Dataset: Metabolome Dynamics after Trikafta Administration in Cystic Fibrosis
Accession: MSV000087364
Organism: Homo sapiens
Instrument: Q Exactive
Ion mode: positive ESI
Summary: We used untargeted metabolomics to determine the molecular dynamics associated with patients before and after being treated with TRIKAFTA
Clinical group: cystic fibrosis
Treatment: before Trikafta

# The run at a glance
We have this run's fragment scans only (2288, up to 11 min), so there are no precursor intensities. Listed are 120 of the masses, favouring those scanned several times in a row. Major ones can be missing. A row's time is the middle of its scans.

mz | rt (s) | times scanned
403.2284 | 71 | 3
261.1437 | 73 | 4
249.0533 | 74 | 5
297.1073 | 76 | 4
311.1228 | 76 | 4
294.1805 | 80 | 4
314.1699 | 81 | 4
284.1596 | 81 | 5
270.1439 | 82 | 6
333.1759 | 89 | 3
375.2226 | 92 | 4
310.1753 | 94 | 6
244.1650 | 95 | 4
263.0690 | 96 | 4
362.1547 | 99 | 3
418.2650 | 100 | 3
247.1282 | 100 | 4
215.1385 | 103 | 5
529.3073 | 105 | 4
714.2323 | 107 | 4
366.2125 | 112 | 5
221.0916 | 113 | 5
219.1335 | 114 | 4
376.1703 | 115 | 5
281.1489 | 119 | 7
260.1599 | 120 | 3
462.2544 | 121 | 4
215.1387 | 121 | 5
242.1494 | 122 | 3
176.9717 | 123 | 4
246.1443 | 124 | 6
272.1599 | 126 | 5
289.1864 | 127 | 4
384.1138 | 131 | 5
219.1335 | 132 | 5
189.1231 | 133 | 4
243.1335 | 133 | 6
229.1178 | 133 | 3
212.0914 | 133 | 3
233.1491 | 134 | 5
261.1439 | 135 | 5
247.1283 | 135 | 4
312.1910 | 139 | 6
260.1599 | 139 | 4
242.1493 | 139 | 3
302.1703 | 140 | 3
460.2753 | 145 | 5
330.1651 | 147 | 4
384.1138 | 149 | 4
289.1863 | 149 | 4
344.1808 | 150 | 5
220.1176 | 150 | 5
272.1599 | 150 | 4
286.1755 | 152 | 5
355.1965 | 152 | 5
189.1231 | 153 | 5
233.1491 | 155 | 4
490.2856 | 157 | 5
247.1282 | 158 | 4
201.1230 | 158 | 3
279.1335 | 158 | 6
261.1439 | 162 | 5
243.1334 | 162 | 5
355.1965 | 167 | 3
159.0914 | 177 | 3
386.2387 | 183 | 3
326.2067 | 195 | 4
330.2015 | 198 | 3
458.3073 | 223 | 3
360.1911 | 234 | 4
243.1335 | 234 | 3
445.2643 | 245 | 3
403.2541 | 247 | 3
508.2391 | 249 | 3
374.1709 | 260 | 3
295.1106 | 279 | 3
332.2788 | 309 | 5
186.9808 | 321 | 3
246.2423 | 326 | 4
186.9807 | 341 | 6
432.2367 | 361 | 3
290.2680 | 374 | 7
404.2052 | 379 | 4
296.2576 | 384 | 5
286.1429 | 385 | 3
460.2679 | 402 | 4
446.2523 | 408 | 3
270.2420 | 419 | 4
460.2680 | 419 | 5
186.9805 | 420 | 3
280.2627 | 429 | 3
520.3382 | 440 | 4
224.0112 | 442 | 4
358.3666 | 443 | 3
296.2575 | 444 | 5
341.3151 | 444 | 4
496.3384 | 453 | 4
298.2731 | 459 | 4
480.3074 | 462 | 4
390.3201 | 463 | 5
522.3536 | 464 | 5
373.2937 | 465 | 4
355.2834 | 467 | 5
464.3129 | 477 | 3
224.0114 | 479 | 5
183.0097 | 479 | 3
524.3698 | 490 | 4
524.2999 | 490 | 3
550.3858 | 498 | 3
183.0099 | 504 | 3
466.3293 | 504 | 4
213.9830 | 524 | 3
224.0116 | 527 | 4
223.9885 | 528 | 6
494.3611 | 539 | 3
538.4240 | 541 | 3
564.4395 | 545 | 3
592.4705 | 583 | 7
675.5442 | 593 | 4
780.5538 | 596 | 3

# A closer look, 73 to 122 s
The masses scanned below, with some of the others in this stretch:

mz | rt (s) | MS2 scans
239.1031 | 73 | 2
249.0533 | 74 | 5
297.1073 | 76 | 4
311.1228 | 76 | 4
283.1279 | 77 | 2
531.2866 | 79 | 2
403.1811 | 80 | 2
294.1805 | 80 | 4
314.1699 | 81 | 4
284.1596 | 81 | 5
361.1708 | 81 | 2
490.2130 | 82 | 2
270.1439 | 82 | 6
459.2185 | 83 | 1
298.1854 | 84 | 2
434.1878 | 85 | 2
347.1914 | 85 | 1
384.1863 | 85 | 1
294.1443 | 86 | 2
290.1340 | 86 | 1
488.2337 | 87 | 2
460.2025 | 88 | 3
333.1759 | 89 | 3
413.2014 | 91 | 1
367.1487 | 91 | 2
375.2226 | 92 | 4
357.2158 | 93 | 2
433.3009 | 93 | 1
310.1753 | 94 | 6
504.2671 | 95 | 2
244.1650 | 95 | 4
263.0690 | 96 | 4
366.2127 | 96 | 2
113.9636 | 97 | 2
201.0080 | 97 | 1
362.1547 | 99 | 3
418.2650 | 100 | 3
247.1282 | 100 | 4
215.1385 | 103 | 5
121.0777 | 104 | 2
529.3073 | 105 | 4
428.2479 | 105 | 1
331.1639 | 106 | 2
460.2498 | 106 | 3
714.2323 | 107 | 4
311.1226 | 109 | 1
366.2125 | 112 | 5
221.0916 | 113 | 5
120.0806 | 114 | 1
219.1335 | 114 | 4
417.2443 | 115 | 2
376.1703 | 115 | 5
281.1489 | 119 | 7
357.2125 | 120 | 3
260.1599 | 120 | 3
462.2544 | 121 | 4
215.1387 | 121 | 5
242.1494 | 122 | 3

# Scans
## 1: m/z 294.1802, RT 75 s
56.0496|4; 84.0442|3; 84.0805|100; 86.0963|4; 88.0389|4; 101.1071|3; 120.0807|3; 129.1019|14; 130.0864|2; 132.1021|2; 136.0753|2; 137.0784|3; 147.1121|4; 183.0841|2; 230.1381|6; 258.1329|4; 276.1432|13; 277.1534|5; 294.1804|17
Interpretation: Ion formula C15H24N3O3+; adduct and structure open. (p = 1.00). Class: Carboxylic acids and derivatives.
Fragment ions: 294.1804 C15H24N3O3+ (precursor); 277.1534 C15H21N2O3+ (NH3 lost); 129.1019 C6H13N2O+; 88.0389 C3H6NO2+; 84.0805 C5H10N+

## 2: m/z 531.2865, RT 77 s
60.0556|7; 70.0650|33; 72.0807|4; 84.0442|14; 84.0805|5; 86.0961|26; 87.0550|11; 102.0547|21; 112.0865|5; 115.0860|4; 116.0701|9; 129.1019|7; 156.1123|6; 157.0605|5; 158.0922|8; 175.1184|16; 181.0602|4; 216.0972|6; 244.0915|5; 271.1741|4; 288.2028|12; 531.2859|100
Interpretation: Ion C21H39N8O8+, likely [M+H]+ of C21H38N8O8; structure open. (p = 0.98). Class: Polypeptides.
Chance of each structure for C21H38N8O8 [M+H]+: 0.15 CC(C)CC(NC(=O)C(CCC(=O)O)NC(=O)C(N)CC(N)=O)C(=O)NC(CCCNC(=N)N)C(=O)O (in silico); 0.05 CCC(C)C(NC(=O)C(CCC(=O)O)NC(=O)C(N)CC(N)=O)C(=O)NC(CCCNC(=N)N)C(=O)O (in silico); 0.80 not listed
Fragment ions: 531.2859 C21H39N8O8+ (precursor); 288.2028 C12H26N5O3+; 271.1741 C10H21N7O2+•; 244.0915 C9H14N3O5+; 216.0972 C8H14N3O4+; 181.0602 C8H9N2O3+; 175.1184 C6H15N4O2+; 158.0922 C6H12N3O2+; 157.0605 C6H9N2O3+; 156.1123 C7H14N3O+; 129.1019 C6H13N2O+; 116.0701 C5H10NO2+; 115.0860 C5H11N2O+; 112.0865 C5H10N3+; 102.0547 C4H8NO2+; 87.0550 C3H7N2O+; 86.0961 C5H12N+; 84.0805 C5H10N+; 84.0442 C4H6NO+; 72.0807 C4H10N+; 70.0650 C4H8N+

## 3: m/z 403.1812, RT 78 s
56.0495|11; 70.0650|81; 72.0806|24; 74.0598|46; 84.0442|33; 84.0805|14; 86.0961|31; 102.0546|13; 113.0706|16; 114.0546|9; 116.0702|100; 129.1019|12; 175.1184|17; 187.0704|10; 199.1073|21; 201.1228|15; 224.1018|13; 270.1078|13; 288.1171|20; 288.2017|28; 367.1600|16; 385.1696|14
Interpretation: Ion C16H27N4O8+, likely [M+H]+ of C16H26N4O8; structure open. (p = 0.99).
Chance of each structure for C16H26N4O8 [M+H]+: 0.18 CC(O)C(NC(=O)CNC(=O)C(N)CCC(=O)O)C(=O)N1CCCC1C(=O)O (in silico); 0.82 not listed
Fragment ions: 385.1696 C16H25N4O7+ (H2O lost); 367.1600 C16H23N4O6+ (2 H2O lost); 288.1171 C11H18N3O6+; 270.1078 C11H16N3O5+; 224.1018 C10H14N3O3+; 201.1228 C9H17N2O3+; 199.1073 C9H15N2O3+; 187.0704 C7H11N2O4+; 175.1184 C6H15N4O2+; 129.1019 C6H13N2O+; 116.0702 C5H10NO2+; 114.0546 C5H8NO2+; 113.0706 C5H9N2O+; 102.0546 C4H8NO2+; 86.0961 C5H12N+; 84.0805 C5H10N+; 84.0442 C4H6NO+; 74.0598 C3H8NO+; 72.0806 C4H10N+; 70.0650 C4H8N+; 56.0495 C3H6N+

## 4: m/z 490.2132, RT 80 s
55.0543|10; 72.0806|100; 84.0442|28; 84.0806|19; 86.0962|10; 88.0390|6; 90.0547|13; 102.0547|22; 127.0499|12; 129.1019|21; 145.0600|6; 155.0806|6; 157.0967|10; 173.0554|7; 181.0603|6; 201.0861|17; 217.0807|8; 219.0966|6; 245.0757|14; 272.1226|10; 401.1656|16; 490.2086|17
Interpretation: Ion C19H32N5O10+, likely [M+H]+ of C19H31N5O10; structure open. (p = 0.99). Class: Polypeptides.
Chance of each structure for C19H31N5O10 [M+H]+: 0.21 CC(NC(=O)C(CCC(=O)O)NC(=O)C(CC(=O)O)NC(=O)CNC(=O)C(N)C(C)C)C(=O)O (in silico); 0.79 not listed
Fragment ions: 490.2086 C19H32N5O10+ (precursor); 401.1656 C16H25N4O8+ (C3H7NO2 lost); 272.1226 C11H18N3O5+; 245.0757 C9H13N2O6+; 219.0966 C8H15N2O5+; 217.0807 C8H13N2O5+; 201.0861 C8H13N2O4+; 181.0603 C8H9N2O3+; 173.0554 C6H9N2O4+; 157.0967 C7H13N2O2+; 155.0806 C7H11N2O2+; 145.0600 C5H9N2O3+; 129.1019 C6H13N2O+; 127.0499 C5H7N2O2+; 102.0547 C4H8NO2+; 90.0547 C3H8NO2+; 88.0390 C3H6NO2+; 86.0962 C5H12N+; 84.0806 C5H10N+; 84.0442 C4H6NO+; 72.0806 C4H10N+; 55.0543 C4H7+

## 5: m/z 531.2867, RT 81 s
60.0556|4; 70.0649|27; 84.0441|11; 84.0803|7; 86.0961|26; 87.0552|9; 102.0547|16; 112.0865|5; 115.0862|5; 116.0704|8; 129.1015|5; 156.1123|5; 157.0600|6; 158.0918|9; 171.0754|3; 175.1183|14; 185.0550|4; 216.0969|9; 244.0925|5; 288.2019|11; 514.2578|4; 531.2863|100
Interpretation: Ion C21H39N8O8+, likely [M+H]+ of C21H38N8O8; structure open. (p = 0.99). Class: Polypeptides.
Chance of each structure for C21H38N8O8 [M+H]+: 0.15 CC(C)CC(NC(=O)C(CCC(=O)O)NC(=O)C(N)CC(N)=O)C(=O)NC(CCCNC(=N)N)C(=O)O (in silico); 0.05 CCC(C)C(NC(=O)C(CCC(=O)O)NC(=O)C(N)CC(N)=O)C(=O)NC(CCCNC(=N)N)C(=O)O (in silico); 0.80 not listed
Fragment ions: 531.2863 C21H39N8O8+ (precursor); 288.2019 C12H26N5O3+; 216.0969 C8H14N3O4+; 185.0550 C7H9N2O4+; 175.1183 C6H15N4O2+; 171.0754 C7H11N2O3+; 158.0918 C6H12N3O2+; 157.0600 C6H9N2O3+; 156.1123 C7H14N3O+; 129.1015 C6H13N2O+; 116.0704 C5H10NO2+; 115.0862 C5H11N2O+; 112.0865 C5H10N3+; 102.0547 C4H8NO2+; 87.0552 C3H7N2O+; 86.0961 C5H12N+; 84.0803 C5H10N+; 84.0441 C4H6NO+; 70.0649 C4H8N+

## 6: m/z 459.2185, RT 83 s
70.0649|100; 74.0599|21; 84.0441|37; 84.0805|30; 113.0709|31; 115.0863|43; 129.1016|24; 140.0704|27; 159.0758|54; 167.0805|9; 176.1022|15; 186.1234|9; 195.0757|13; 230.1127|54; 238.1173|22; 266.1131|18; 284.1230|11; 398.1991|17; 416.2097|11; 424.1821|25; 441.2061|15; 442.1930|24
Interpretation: Ion formula C18H31N6O8+; adduct and structure open. (p = 0.95). Class: Polypeptides.
Fragment ions: 442.1930 C18H28N5O8+ (NH3 lost); 441.2061 C18H29N6O7+ (H2O lost); 424.1821 C18H26N5O7+ (H2O + NH3 lost); 284.1230 C12H18N3O5+; 266.1131 C12H16N3O4+; 238.1173 C11H16N3O3+; 230.1127 C9H16N3O4+; 195.0757 C9H11N2O3+; 186.1234 C8H16N3O2+; 176.1022 C6H14N3O3+; 167.0805 C8H11N2O2+; 159.0758 C6H11N2O3+; 140.0704 C7H10NO2+; 129.1016 C6H13N2O+; 115.0863 C5H11N2O+; 113.0709 C5H9N2O+; 84.0805 C5H10N+; 84.0441 C4H6NO+; 74.0599 C3H8NO+; 70.0649 C4H8N+

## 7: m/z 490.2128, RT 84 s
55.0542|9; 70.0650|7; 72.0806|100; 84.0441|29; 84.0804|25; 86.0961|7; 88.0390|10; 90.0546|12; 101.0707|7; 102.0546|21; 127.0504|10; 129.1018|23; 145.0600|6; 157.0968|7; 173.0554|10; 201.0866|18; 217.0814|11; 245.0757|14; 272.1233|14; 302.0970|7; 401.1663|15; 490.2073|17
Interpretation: Ion C19H32N5O10+, likely [M+H]+ of C19H31N5O10; structure open. (p = 0.99). Class: Polypeptides.
Chance of each structure for C19H31N5O10 [M+H]+: 0.21 CC(NC(=O)C(CCC(=O)O)NC(=O)C(CC(=O)O)NC(=O)CNC(=O)C(N)C(C)C)C(=O)O (in silico); 0.79 not listed
Fragment ions: 490.2073 C19H32N5O10+ (precursor); 401.1663 C16H25N4O8+ (C3H7NO2 lost); 302.0970 C11H16N3O7+; 272.1233 C11H18N3O5+; 245.0757 C9H13N2O6+; 217.0814 C8H13N2O5+; 201.0866 C8H13N2O4+; 173.0554 C6H9N2O4+; 157.0968 C7H13N2O2+; 145.0600 C5H9N2O3+; 129.1018 C6H13N2O+; 127.0504 C5H7N2O2+; 102.0546 C4H8NO2+; 101.0707 C4H9N2O+; 90.0546 C3H8NO2+; 88.0390 C3H6NO2+; 86.0961 C5H12N+; 84.0804 C5H10N+; 84.0441 C4H6NO+; 72.0806 C4H10N+; 70.0650 C4H8N+; 55.0542 C4H7+

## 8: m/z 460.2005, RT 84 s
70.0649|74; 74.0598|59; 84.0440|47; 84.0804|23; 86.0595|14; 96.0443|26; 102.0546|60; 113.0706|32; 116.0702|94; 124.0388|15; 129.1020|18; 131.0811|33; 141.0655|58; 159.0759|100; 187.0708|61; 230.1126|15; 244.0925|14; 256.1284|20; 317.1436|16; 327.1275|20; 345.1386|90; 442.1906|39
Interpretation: Ion C18H30N5O9+, likely [M+H]+ of C18H29N5O9; structure open. (p = 0.99). Class: Polypeptides.
Chance of each structure for C18H29N5O9 [M+H]+: 0.12 CC(O)C(NC(=O)CNC(=O)C(CCC(=O)O)NC(=O)CN)C(=O)N1CCCC1C(=O)O (in silico); 0.88 not listed
Fragment ions: 442.1906 C18H28N5O8+ (H2O lost); 345.1386 C13H21N4O7+; 327.1275 C13H19N4O6+; 317.1436 C12H21N4O6+; 256.1284 C11H18N3O4+; 244.0925 C9H14N3O5+; 230.1126 C9H16N3O4+; 187.0708 C7H11N2O4+; 159.0759 C6H11N2O3+; 141.0655 C6H9N2O2+; 131.0811 C5H11N2O2+; 129.1020 C6H13N2O+; 124.0388 C6H6NO2+; 116.0702 C5H10NO2+; 113.0706 C5H9N2O+; 102.0546 C4H8NO2+; 96.0443 C5H6NO+; 86.0595 C4H8NO+; 84.0804 C5H10N+; 84.0440 C4H6NO+; 74.0598 C3H8NO+; 70.0649 C4H8N+

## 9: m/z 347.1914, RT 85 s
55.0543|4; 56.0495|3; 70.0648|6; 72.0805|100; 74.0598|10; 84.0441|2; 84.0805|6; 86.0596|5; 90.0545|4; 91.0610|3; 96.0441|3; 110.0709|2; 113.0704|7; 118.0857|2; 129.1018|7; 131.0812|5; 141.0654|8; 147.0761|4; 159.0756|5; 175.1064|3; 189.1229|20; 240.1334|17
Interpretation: Ion C14H27N4O6+, likely [M+H]+ of C14H26N4O6; structure open. (p = 0.93). Class: Polypeptides.
Fragment ions: 240.1334 C11H18N3O3+; 189.1229 C8H17N2O3+; 159.0756 C6H11N2O3+; 141.0654 C6H9N2O2+; 131.0812 C5H11N2O2+; 129.1018 C6H13N2O+; 113.0704 C5H9N2O+; 86.0596 C4H8NO+; 84.0805 C5H10N+; 74.0598 C3H8NO+; 72.0805 C4H10N+; 70.0648 C4H8N+

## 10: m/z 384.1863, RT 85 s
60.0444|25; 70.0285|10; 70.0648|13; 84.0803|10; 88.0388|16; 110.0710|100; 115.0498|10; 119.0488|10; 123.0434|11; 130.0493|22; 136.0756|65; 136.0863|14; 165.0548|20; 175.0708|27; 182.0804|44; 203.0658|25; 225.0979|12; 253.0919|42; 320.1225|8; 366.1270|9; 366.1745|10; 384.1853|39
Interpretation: Tentatively CCC(C)C(NC(=O)C(Cc1cnc[nH]1)NC(=O)C(N)CC(=O)O)C(=O)O or a related isomer (C16H25N5O6, [M+H]+). (p = 0.51). Class: Polypeptides.
Fragment ions: 384.1853 C16H26N5O6+ (precursor); 366.1745 C16H24N5O5+ (H2O lost); 320.1225 C15H18N3O5+; 253.0919 C10H13N4O4+; 225.0979 C9H13N4O3+; 203.0658 C7H11N2O5+; 182.0804 C9H12NO3+; 175.0708 C6H11N2O4+; 165.0548 C9H9O3+; 136.0863 C7H10N3+; 136.0756 C8H10NO+; 130.0493 C5H8NO3+; 123.0434 C7H7O2+; 119.0488 C8H7O+; 115.0498 C4H7N2O2+; 110.0710 C5H8N3+; 88.0388 C3H6NO2+; 84.0803 C5H10N+; 70.0648 C4H8N+; 70.0285 C3H4NO+; 60.0444 C2H6NO+

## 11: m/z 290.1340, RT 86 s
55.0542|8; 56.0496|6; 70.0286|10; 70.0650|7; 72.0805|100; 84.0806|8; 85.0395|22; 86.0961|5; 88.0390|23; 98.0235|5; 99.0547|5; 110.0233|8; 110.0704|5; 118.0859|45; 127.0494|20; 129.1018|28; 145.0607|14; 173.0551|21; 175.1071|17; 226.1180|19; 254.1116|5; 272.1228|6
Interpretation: Ion C11H20N3O6+, likely [M+H]+ of C11H19N3O6; structure open. (p = 0.99). Class: Polypeptides.
Chance of each structure for C11H19N3O6 [M+H]+: 0.43 Asp-Gly-Val, CC(C)C(NC(=O)CNC(=O)C(N)CC(=O)O)C(=O)O; 0.57 not listed
Fragment ions: 272.1228 C11H18N3O5+ (H2O lost); 226.1180 C10H16N3O3+ (CH2O2 + H2O lost); 175.1071 C7H15N2O3+; 173.0551 C6H9N2O4+; 145.0607 C5H9N2O3+; 129.1018 C6H13N2O+; 127.0494 C5H7N2O2+; 118.0859 C5H12NO2+; 110.0704 C5H8N3+; 110.0233 C5H4NO2+; 99.0547 C4H7N2O+; 98.0235 C4H4NO2+; 88.0390 C3H6NO2+; 86.0961 C5H12N+; 85.0395 C3H5N2O+; 84.0806 C5H10N+; 72.0805 C4H10N+; 70.0650 C4H8N+; 70.0286 C3H4NO+; 56.0496 C3H6N+; 55.0542 C4H7+

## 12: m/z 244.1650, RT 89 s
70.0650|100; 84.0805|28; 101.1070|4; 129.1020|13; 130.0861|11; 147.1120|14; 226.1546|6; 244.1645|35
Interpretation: Ion formula C11H22N3O3+; adduct and structure open. (p = 1.00). Class: Carboxylic acids and derivatives.
Fragment ions: 244.1645 C11H22N3O3+ (precursor); 226.1546 C11H20N3O2+ (H2O lost); 147.1120 C6H15N2O2+ (C5H7NO lost); 130.0861 C6H12NO2+; 129.1020 C6H13N2O+; 84.0805 C5H10N+; 70.0650 C4H8N+

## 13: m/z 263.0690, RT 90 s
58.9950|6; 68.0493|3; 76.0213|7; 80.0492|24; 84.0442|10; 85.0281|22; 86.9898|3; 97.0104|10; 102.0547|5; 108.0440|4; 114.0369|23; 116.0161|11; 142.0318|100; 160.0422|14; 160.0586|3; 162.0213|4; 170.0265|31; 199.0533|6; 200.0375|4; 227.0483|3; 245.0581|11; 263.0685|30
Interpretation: Ion formula C9H15N2O5S+; adduct and structure open. (p = 0.99). Class: Carboxylic acids and derivatives.
Chance of each structure for C9H16N2O6S [M+H-H2O]+: 0.16 O=C(O)CCC(O)NC(CS)C(=O)NCC(=O)O (in silico); 0.84 not listed
Fragment ions: 263.0685 C9H15N2O5S+ (precursor); 245.0581 C9H13N2O4S+ (H2O lost); 199.0533 C8H11N2O2S+ (CH2O2 + H2O lost); 170.0265 C7H8NO2S+ (C2H7NO3 lost); 162.0213 C5H8NO3S+; 160.0422 C6H10NO2S+; 142.0318 C6H8NOS+; 116.0161 C4H6NOS+; 114.0369 C5H8NS+; 108.0440 C6H6NO+; 102.0547 C4H8NO2+; 97.0104 C5H5S+; 85.0281 C4H5O2+; 84.0442 C4H6NO+; 80.0492 C5H6N+; 76.0213 C2H6NS+; 58.9950 C2H3S+

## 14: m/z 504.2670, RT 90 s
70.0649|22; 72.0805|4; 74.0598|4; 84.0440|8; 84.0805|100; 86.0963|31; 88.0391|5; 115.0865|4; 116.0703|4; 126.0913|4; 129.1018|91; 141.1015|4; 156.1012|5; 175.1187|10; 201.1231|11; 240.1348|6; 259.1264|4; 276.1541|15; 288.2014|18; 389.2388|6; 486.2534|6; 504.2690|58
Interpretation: By mass alone: 129.1018 C6H13N2O+, 86.0963 C5H12N+, 84.0805 C5H10N+, 84.0440 C4H6NO+, 70.0649 C4H8N+. Commonly read as 86.0963 (leucine or isoleucine immonium), 84.0805 (lysine or pipecolate immonium), 70.0649 (proline immonium), though other structures fit. No formula scored well. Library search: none.

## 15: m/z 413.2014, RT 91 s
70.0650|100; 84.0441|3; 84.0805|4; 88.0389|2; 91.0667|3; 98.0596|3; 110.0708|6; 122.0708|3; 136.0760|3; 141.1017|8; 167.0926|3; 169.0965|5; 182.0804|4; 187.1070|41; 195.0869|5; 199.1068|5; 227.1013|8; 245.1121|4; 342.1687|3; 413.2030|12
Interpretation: Ion C18H29N4O7+, likely [M+H]+ of C18H28N4O7; structure open. (p = 0.97). Class: Polypeptides.
Chance of each structure for C18H28N4O7 [M+H]+: 0.20 CC(NC(=O)C1CCCN1C(=O)C(CCC(=O)O)NC(=O)C1CCCN1)C(=O)O (in silico); 0.80 not listed
Fragment ions: 413.2030 C18H29N4O7+ (precursor); 245.1121 C10H17N2O5+; 227.1013 C10H15N2O4+; 199.1068 C9H15N2O3+; 195.0869 C8H11N4O2+; 187.1070 C8H15N2O3+; 182.0804 C9H12NO3+; 169.0965 C8H13N2O2+; 141.1017 C7H13N2O+; 110.0708 C5H8N3+; 70.0650 C4H8N+

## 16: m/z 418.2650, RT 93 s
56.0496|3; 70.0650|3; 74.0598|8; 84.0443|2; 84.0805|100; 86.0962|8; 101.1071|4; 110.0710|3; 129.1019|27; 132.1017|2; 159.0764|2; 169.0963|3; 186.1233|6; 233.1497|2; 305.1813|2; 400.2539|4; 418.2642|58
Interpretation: Ion C18H36N5O6+, likely [M+H]+ of C18H35N5O6; structure open. (p = 0.98). Class: Polypeptides.
Chance of each structure for C18H35N5O6 [M+H]+: 0.07 CC(C)CC(NC(=O)C(NC(=O)CNC(=O)C(N)CCCCN)C(C)O)C(=O)O (in silico); 0.03 CCC(C)C(NC(=O)C(NC(=O)CNC(=O)C(N)CCCCN)C(C)O)C(=O)O (in silico); 0.90 not listed
Fragment ions: 418.2642 C18H36N5O6+ (precursor); 400.2539 C18H34N5O5+ (H2O lost); 186.1233 C8H16N3O2+; 129.1019 C6H13N2O+; 86.0962 C5H12N+; 84.0805 C5H10N+; 74.0598 C3H8NO+

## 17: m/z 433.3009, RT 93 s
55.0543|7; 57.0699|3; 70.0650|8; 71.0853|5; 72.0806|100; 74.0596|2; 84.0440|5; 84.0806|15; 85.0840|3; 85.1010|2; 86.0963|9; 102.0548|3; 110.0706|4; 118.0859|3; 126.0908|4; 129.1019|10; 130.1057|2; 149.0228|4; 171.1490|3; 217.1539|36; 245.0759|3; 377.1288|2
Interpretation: Ion formula C20H41N4O6+; adduct and structure open. (p = 0.99). Class: Carboxylic acids and derivatives.
Fragment ions: 217.1539 C10H21N2O3+; 149.0228 C8H5O3+; 129.1019 C6H13N2O+; 110.0706 C5H8N3+; 86.0963 C5H12N+; 84.0806 C5H10N+; 84.0440 C4H6NO+; 72.0806 C4H10N+; 71.0853 C5H11+; 70.0650 C4H8N+; 55.0543 C4H7+

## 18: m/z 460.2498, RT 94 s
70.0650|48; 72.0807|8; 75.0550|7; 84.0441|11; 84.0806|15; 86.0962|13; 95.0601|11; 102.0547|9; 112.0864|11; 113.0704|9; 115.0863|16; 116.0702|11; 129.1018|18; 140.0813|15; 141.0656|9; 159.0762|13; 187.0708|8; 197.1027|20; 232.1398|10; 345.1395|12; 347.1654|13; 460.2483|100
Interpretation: Ion C18H34N7O7+, likely [M+H]+ of C18H33N7O7; structure open. (p = 0.89).
Fragment ions: 460.2483 C18H34N7O7+ (precursor); 347.1654 C12H23N6O6+; 345.1395 C13H21N4O7+; 232.1398 C8H18N5O3+; 197.1027 C8H13N4O2+; 187.0708 C7H11N2O4+; 159.0762 C6H11N2O3+; 141.0656 C6H9N2O2+; 140.0813 C6H10N3O+; 129.1018 C6H13N2O+; 116.0702 C5H10NO2+; 115.0863 C5H11N2O+; 113.0704 C5H9N2O+; 112.0864 C5H10N3+; 102.0547 C4H8NO2+; 95.0601 C5H7N2+; 86.0962 C5H12N+; 84.0806 C5H10N+; 84.0441 C4H6NO+; 75.0550 C2H7N2O+; 72.0807 C4H10N+; 70.0650 C4H8N+

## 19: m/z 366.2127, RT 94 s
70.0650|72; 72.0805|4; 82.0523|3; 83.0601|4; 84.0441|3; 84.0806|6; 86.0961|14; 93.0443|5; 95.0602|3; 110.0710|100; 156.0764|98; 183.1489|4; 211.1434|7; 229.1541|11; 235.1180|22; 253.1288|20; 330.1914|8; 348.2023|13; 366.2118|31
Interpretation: Ion C17H28N5O4+, likely [M+H]+ of C17H27N5O4; structure open. (p = 1.00).
Chance of each structure for C17H27N5O4 [M+H]+: 0.49 CC(C)CC(N)C(=O)N1CCCC1C(=O)NC(Cc1cnc[nH]1)C(=O)O; 0.06 CCC(C)C(N)C(=O)N1CCCC1C(=O)NC(Cc1cnc[nH]1)C(=O)O; 0.45 not listed
Fragment ions: 366.2118 C17H28N5O4+ (precursor); 348.2023 C17H26N5O3+ (H2O lost); 330.1914 C17H24N5O2+ (2 H2O lost); 253.1288 C11H17N4O3+; 235.1180 C11H15N4O2+; 229.1541 C11H21N2O3+; 211.1434 C11H19N2O2+; 183.1489 C10H19N2O+; 156.0764 C6H10N3O2+; 110.0710 C5H8N3+; 93.0443 C5H5N2+; 86.0961 C5H12N+; 84.0806 C5H10N+; 83.0601 C4H7N2+; 72.0805 C4H10N+; 70.0650 C4H8N+

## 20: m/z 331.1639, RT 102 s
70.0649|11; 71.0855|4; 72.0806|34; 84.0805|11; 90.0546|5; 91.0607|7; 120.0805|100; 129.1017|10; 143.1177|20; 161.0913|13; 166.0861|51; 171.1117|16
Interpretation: Ion formula C18H23N2O4+; adduct and structure open. (p = 0.99). Class: Carboxylic acids and derivatives.
Fragment ions: 171.1117 C8H15N2O2+; 166.0861 C9H12NO2+; 161.0913 C6H13N2O3+; 143.1177 C7H15N2O+; 129.1017 C6H13N2O+; 120.0805 C8H10N+; 90.0546 C3H8NO2+; 84.0805 C5H10N+; 72.0806 C4H10N+; 71.0855 C5H11+; 70.0649 C4H8N+

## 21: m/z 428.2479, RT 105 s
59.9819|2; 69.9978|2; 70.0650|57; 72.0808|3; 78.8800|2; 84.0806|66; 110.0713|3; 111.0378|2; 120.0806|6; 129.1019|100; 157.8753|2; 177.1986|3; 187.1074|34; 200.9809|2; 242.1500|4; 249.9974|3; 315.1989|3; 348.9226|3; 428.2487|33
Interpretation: By mass alone: 129.1019 C6H13N2O+, 120.0806 C8H10N+, 84.0806 C5H10N+, 70.0650 C4H8N+. Commonly read as 84.0806 (lysine or pipecolate immonium), 70.0650 (proline immonium), though other structures fit. No formula scored well. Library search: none.

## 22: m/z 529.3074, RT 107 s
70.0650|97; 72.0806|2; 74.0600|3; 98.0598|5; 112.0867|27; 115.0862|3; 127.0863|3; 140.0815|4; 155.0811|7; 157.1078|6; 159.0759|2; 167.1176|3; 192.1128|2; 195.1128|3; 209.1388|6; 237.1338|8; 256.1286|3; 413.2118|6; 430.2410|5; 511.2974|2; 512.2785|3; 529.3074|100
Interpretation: Ion C22H41N8O7+, likely [M+H]+ of C22H40N8O7; structure open. (p = 0.98). Class: Polypeptides.
Chance of each structure for C22H40N8O7 [M+H]+: 0.11 CC(C)C(NC(=O)C(NC(=O)CNC(=O)C1CCCN1C(=O)C(N)CCCNC(=N)N)C(C)O)C(=O)O (in silico); 0.89 not listed
Fragment ions: 529.3074 C22H41N8O7+ (precursor); 413.2118 C17H29N6O6+; 237.1338 C11H17N4O2+; 209.1388 C10H17N4O+; 157.1078 C6H13N4O+; 155.0811 C7H11N2O2+; 140.0815 C6H10N3O+; 112.0867 C5H10N3+; 98.0598 C5H8NO+; 70.0650 C4H8N+

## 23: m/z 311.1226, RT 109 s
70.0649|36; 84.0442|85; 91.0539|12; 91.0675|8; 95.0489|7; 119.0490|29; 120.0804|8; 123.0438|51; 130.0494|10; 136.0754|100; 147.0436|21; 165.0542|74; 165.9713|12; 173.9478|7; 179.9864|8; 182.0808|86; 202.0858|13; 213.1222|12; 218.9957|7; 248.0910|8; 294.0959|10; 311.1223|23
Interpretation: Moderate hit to Glutamyltyrosine, NC(CCC(=O)NC(Cc1ccc(O)cc1)C(=O)O)C(=O)O; C14H18N2O6 as [M+H]+. The formula is firmer than the structure. Class: Carboxylic acids and derivatives.
Fragment ions: 311.1223 C14H19N2O6+ (precursor); 294.0959 C14H16NO6+ (NH3 lost); 248.0910 C13H14NO4+ (CH5NO2 lost); 202.0858 C12H12NO2+; 182.0808 C9H12NO3+; 165.0542 C9H9O3+; 147.0436 C9H7O2+; 136.0754 C8H10NO+; 130.0494 C5H8NO3+; 123.0438 C7H7O2+; 119.0490 C8H7O+; 95.0489 C6H7O+; 91.0539 C7H7+; 84.0442 C4H6NO+

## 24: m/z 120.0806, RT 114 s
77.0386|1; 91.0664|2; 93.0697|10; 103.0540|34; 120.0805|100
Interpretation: Ion formula C8H10N+; adduct and structure open. Possibly formed in the source. (p = 1.00).
Fragment ions: 120.0805 C8H10N+ (precursor); 103.0540 C8H7+ (NH3 lost); 93.0697 C7H9+ (HCN lost)

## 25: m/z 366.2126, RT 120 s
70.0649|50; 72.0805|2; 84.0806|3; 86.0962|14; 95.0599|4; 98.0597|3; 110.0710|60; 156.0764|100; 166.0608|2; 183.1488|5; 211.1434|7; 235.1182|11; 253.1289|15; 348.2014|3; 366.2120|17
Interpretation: Ion C17H28N5O4+, likely [M+H]+ of C17H27N5O4; structure open. (p = 1.00).
Chance of each structure for C17H27N5O4 [M+H]+: 0.49 CC(C)CC(N)C(=O)N1CCCC1C(=O)NC(Cc1cnc[nH]1)C(=O)O; 0.06 CCC(C)C(N)C(=O)N1CCCC1C(=O)NC(Cc1cnc[nH]1)C(=O)O; 0.45 not listed
Fragment ions: 366.2120 C17H28N5O4+ (precursor); 253.1289 C11H17N4O3+; 235.1182 C11H15N4O2+; 211.1434 C11H19N2O2+; 183.1488 C10H19N2O+; 156.0764 C6H10N3O2+; 110.0710 C5H8N3+; 95.0599 C5H7N2+; 86.0962 C5H12N+; 70.0649 C4H8N+

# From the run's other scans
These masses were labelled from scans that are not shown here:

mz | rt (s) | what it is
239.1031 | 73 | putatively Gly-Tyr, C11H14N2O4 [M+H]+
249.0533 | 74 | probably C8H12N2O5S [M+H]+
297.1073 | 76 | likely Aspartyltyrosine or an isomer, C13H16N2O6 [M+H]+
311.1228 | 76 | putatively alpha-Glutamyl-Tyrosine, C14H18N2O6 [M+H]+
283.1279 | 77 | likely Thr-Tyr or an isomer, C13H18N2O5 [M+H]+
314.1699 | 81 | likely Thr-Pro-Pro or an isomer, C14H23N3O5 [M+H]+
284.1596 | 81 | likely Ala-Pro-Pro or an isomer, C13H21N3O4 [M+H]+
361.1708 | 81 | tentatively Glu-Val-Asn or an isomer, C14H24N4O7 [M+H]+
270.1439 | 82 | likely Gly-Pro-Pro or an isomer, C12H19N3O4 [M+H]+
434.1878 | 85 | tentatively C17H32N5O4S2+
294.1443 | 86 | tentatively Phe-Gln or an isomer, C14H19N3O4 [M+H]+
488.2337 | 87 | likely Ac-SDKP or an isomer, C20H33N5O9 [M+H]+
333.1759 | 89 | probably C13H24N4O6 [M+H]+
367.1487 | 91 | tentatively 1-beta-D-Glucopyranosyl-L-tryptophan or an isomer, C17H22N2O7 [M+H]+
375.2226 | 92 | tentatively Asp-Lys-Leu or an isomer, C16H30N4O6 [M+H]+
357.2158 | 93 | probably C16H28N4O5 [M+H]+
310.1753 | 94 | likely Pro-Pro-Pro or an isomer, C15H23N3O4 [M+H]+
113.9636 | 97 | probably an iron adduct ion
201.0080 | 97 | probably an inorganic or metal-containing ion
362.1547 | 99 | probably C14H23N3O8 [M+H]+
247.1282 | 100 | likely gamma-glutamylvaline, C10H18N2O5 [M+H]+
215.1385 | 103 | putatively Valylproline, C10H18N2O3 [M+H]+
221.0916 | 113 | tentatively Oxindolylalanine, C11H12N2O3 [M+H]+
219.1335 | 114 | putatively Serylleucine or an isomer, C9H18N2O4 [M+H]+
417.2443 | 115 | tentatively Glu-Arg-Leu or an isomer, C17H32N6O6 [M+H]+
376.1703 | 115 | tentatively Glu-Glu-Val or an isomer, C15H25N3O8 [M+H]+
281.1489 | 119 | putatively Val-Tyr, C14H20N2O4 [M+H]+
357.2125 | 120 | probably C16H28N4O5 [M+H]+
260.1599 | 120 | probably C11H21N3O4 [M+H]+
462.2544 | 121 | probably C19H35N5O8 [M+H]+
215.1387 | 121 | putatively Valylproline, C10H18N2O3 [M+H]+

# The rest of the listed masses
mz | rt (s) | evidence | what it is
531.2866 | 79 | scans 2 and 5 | probably C21H38N8O8 [M+H]+
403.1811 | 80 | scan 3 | probably C16H26N4O8 [M+H]+
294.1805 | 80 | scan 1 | C15H24N3O3+
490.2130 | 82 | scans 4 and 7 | probably C19H31N5O10 [M+H]+
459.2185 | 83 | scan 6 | C18H31N6O8+
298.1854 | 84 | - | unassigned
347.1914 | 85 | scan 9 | probably C14H26N4O6 [M+H]+
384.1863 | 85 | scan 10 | tentatively CCC(C)C(NC(=O)C(Cc1cnc[nH]1)NC(=O)C(N)CC(=O)O)C(=O)O or an isomer, C16H25N5O6 [M+H]+
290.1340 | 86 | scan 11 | probably C11H19N3O6 [M+H]+
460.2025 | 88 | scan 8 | probably C18H29N5O9 [M+H]+
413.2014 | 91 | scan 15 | probably C18H28N4O7 [M+H]+
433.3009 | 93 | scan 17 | C20H41N4O6+
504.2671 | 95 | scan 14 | unassigned
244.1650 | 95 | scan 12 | C11H22N3O3+
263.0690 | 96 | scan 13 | C9H15N2O5S+
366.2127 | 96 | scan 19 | probably C17H27N5O4 [M+H]+
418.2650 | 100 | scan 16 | probably C18H35N5O6 [M+H]+
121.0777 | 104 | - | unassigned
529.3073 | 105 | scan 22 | probably C22H40N8O7 [M+H]+
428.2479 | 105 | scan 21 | unassigned
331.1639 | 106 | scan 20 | C18H23N2O4+
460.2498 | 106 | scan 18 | probably C18H33N7O7 [M+H]+
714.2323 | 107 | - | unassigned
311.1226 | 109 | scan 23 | tentatively Glutamyltyrosine or an isomer, C14H18N2O6 [M+H]+
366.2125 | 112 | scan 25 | probably C17H27N5O4 [M+H]+
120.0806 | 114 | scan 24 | C8H10N+
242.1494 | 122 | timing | probably [M+H-H2O]+ of the molecule that gives 260.1599 (C11H21N3O4)

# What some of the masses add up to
- At 120 s, 2 masses probably come from one molecule, C11H21N3O4: 260.1599 [M+H]+ and 242.1494 [M+H-H2O]+.